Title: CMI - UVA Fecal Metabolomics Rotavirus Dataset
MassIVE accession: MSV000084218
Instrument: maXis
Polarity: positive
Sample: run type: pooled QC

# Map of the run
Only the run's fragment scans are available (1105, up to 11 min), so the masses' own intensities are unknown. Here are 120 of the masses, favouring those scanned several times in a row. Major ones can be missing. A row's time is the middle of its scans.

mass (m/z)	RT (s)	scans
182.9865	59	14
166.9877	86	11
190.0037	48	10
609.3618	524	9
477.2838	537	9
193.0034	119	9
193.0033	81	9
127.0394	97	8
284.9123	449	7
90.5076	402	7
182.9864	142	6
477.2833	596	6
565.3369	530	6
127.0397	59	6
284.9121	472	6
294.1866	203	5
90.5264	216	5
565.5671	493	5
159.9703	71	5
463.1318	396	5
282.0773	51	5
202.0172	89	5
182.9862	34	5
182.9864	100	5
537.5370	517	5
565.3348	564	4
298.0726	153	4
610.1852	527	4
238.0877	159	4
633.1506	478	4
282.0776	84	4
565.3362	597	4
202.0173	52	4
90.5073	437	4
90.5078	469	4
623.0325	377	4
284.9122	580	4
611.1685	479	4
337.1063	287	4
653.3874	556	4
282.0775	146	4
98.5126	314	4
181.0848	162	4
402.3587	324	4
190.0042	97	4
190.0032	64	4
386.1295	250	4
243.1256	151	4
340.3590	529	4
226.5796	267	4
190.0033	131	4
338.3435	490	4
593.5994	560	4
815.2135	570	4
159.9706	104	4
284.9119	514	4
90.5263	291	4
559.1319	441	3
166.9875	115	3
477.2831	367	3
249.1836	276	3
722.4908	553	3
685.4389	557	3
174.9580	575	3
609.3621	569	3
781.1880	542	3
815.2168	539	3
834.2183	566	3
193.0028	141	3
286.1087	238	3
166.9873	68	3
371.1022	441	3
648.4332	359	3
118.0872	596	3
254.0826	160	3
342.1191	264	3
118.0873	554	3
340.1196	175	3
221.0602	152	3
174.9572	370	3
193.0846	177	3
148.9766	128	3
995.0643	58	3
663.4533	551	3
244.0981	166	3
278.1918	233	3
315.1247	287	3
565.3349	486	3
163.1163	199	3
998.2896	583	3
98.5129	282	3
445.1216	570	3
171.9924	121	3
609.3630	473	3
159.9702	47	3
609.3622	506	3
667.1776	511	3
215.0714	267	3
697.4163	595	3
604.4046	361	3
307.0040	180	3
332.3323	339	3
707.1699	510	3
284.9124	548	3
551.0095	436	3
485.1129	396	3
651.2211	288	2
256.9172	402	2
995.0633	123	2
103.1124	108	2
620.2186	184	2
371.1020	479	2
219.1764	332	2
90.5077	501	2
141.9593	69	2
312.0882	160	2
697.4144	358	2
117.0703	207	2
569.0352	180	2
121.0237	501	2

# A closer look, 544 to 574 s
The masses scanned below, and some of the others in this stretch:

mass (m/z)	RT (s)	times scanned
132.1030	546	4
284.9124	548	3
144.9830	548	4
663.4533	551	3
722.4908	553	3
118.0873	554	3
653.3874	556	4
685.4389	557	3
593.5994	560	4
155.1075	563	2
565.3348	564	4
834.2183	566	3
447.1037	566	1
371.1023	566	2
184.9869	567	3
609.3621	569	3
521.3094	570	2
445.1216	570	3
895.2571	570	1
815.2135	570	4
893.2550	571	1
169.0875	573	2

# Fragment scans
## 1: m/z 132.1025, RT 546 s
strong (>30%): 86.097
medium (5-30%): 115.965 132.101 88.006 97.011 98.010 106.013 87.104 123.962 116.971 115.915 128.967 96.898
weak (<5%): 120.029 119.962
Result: [M+H]+ of C6H13NO2; a weak lead is Leucine, CC(C)CC(N)C(=O)O or something close to it. Estimated probability 0.51.
Peaks:
  86.097: C5H12N+
  132.101: C6H14NO2+ (precursor)

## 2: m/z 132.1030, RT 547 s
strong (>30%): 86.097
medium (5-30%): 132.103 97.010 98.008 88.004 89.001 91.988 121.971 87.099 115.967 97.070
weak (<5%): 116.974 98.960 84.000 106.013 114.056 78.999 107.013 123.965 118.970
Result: [M+H]+ of C6H13NO2; a weak lead is Leucine, CC(C)CC(N)C(=O)O or something close to it. Estimated probability 0.55. Class: Carboxylic acids and derivatives. A better scan would help confirm this.
Peaks:
  86.097: C5H12N+
  132.103: C6H14NO2+ (precursor)

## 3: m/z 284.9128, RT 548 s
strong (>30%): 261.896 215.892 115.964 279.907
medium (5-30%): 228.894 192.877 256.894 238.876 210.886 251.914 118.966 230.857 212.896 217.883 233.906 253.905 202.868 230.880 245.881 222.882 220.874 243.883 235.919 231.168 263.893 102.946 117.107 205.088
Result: Likely inorganic or metal-containing ion. Estimated probability 0.65.

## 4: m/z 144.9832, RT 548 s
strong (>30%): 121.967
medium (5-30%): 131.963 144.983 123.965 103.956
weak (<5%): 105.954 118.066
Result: Likely inorganic or metal-containing ion. Estimated probability 0.80.

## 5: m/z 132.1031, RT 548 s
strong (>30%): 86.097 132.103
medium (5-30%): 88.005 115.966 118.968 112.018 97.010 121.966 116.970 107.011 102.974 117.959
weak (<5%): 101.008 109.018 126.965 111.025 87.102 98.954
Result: [M+H]+ of C6H13NO2; a weak lead is Leucine, CC(C)CC(N)C(=O)O or something close to it. Estimated probability 0.54. Class: Carboxylic acids and derivatives. A better scan would help confirm this.
Peaks:
  86.097: C5H12N+
  132.103: C6H14NO2+ (precursor)

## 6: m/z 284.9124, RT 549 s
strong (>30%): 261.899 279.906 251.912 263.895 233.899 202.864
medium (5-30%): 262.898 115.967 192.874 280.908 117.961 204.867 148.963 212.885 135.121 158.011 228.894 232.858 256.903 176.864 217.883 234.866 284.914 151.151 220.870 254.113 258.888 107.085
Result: Likely inorganic or metal-containing ion. Estimated probability 0.65.

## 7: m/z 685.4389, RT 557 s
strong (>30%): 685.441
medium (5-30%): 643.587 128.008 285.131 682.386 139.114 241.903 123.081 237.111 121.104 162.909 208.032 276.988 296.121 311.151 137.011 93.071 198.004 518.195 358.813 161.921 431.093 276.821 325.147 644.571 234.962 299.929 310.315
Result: Best ion formula, uncertain: C42H63NaO4P+. This ion alone may not settle the call.

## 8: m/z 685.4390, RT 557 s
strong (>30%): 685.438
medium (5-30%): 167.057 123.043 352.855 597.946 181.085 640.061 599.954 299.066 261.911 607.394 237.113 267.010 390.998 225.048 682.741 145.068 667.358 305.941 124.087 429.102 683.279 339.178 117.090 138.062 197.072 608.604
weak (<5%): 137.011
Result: Best ion formula, uncertain: C42H63NaO4P+. This ion alone may not settle the call.

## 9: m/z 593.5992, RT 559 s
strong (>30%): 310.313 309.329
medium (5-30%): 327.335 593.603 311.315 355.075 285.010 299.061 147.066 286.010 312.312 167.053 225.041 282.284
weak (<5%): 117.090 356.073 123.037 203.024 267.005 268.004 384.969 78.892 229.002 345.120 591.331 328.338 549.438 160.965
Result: [M+H]+ of C38H76N2O2; probably CCCCCCCCCCCCCCCCCC(=O)NCCNC(=O)CCCCCCCCCCCCCCCCC or a near isomer. Estimated probability 0.70. Class: Fatty Acyls.
Peaks:
  117.090: C6H13O2+
  310.313: C20H40NO+
  593.603: C38H77N2O2+ (precursor)

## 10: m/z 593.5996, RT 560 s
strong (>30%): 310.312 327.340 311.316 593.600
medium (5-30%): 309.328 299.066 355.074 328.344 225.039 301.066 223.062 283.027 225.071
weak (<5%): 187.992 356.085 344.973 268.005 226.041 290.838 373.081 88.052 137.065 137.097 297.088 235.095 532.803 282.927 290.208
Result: Ion C38H77N2O2+, likely [M+H]+ of C38H76N2O2; structure open. A better scan would help confirm this. Estimated probability 0.70.
Possible structures for C38H76N2O2 [M+H]+ (probability):
  CCCCCCCCCCCCCCCCCC(=O)NCCNC(=O)CCCCCCCCCCCCCCCCC (0.30)
  CC(C)CCCCCCCCCCCCCCC(=O)NCCNC(=O)CCCCCCCCCCCCCCC(C)C (0.06)
  not listed (0.64)
Peaks:
  309.328: C20H41N2+
  310.312: C20H40NO+
  593.600: C38H77N2O2+ (precursor)

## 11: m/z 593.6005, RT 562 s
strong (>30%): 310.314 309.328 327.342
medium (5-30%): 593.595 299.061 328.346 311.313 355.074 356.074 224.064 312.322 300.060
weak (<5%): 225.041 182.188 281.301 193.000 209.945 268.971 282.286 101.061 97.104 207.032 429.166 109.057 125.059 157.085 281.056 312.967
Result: Ion C38H77N2O2+, likely [M+H]+ of C38H76N2O2; structure open. Much of the strong signal is not assigned to this ion.

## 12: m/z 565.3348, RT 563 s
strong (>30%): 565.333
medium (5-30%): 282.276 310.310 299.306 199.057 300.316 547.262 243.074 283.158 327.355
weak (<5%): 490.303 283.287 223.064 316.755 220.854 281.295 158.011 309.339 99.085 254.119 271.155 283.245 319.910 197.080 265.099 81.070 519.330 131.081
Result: Mass differences fit CH2O2 to 519.330, C2H5NO2 to 490.303.

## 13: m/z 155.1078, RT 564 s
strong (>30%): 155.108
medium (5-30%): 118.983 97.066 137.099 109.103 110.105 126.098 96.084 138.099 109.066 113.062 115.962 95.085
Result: Best ion formula, uncertain: C9H15O2+.

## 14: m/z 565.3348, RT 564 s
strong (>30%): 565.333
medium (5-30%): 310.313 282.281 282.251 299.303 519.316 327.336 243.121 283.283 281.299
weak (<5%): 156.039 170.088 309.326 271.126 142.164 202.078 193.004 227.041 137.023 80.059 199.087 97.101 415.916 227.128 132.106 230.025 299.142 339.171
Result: Unassigned.

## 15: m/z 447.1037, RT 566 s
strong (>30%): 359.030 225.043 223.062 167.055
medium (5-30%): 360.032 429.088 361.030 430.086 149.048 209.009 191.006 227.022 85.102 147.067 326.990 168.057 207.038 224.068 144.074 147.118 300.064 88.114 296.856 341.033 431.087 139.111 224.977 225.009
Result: Likely siloxane background ion. Estimated probability 0.95.

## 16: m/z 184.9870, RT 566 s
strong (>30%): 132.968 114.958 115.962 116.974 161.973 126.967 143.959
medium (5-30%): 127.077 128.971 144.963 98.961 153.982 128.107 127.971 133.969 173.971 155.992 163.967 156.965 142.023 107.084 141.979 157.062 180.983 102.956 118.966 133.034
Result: Likely inorganic or metal-containing ion. Estimated probability 0.65.

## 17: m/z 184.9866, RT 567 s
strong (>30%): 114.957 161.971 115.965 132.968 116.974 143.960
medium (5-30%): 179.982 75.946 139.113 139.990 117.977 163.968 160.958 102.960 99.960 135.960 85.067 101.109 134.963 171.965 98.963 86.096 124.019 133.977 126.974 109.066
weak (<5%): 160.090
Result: Likely inorganic or metal-containing ion. Estimated probability 0.80.

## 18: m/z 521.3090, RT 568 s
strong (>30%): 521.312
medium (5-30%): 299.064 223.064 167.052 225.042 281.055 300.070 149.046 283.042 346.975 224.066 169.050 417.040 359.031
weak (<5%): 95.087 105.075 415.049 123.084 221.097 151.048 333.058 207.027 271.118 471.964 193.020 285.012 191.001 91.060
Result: Likely siloxane background ion. A better scan would help confirm this. Estimated probability 0.92.

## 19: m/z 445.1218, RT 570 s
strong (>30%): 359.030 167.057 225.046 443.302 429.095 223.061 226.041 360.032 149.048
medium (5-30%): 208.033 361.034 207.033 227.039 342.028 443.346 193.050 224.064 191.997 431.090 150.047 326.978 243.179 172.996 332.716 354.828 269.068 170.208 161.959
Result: Best ion formula, uncertain: C20H26KN2O5S+. A better scan would help confirm this.

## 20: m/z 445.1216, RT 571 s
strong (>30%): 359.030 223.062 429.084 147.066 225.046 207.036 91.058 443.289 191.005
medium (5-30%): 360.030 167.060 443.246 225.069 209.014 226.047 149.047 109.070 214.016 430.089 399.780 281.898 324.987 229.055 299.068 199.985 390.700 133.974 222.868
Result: Best ion formula, uncertain: C20H26KN2O5S+. A better scan would help confirm this. Estimated probability 0.71.
Peaks:
  91.058: C4H11S+
  147.066: C6H11O4+
  149.047: C8H7NO2+•
  167.060: C11H7N2+
  191.005: C7H8KN2S+
  207.036: C8H12KN2S+
  209.014: C7H10KN2OS+
  214.016: C8H8NO4S+
  223.062: C11H11O5+
  299.068: C15H16KO4+
  360.030: C15H15KNO5S+

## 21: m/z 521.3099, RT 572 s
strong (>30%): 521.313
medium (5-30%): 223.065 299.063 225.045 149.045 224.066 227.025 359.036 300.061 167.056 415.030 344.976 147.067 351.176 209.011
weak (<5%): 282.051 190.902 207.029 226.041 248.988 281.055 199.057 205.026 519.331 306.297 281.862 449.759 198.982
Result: Likely siloxane background ion. A better scan would help confirm this. Estimated probability 0.93.

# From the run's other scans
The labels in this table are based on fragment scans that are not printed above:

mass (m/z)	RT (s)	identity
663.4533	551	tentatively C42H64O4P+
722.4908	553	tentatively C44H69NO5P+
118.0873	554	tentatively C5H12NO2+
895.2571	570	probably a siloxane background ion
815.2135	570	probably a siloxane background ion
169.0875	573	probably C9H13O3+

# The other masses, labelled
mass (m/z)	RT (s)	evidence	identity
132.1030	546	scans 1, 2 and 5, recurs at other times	tentatively Leucine or an isomer, C6H13NO2 [M+H]+ (perhaps background, or a peak's tail)
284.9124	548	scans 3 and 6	probably an inorganic or metal-containing ion
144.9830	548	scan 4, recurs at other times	probably an inorganic or metal-containing ion (perhaps background, or a peak's tail)
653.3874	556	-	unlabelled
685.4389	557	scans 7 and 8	tentatively C42H63NaO4P+
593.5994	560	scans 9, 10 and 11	likely CCCCCCCCCCCCCCCCCC(=O)NCCNC(=O)CCCCCCCCCCCCCCCCC or an isomer, C38H76N2O2 [M+H]+, usually a lab contaminant
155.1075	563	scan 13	tentatively C9H15O2+
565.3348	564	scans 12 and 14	unlabelled
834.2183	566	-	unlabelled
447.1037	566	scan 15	probably a siloxane background ion
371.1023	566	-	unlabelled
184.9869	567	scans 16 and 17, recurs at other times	probably an inorganic or metal-containing ion (perhaps background, or a peak's tail)
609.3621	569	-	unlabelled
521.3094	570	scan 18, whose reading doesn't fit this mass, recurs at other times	unlabelled (perhaps background, or a peak's tail)
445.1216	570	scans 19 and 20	tentatively C20H26KN2O5S+
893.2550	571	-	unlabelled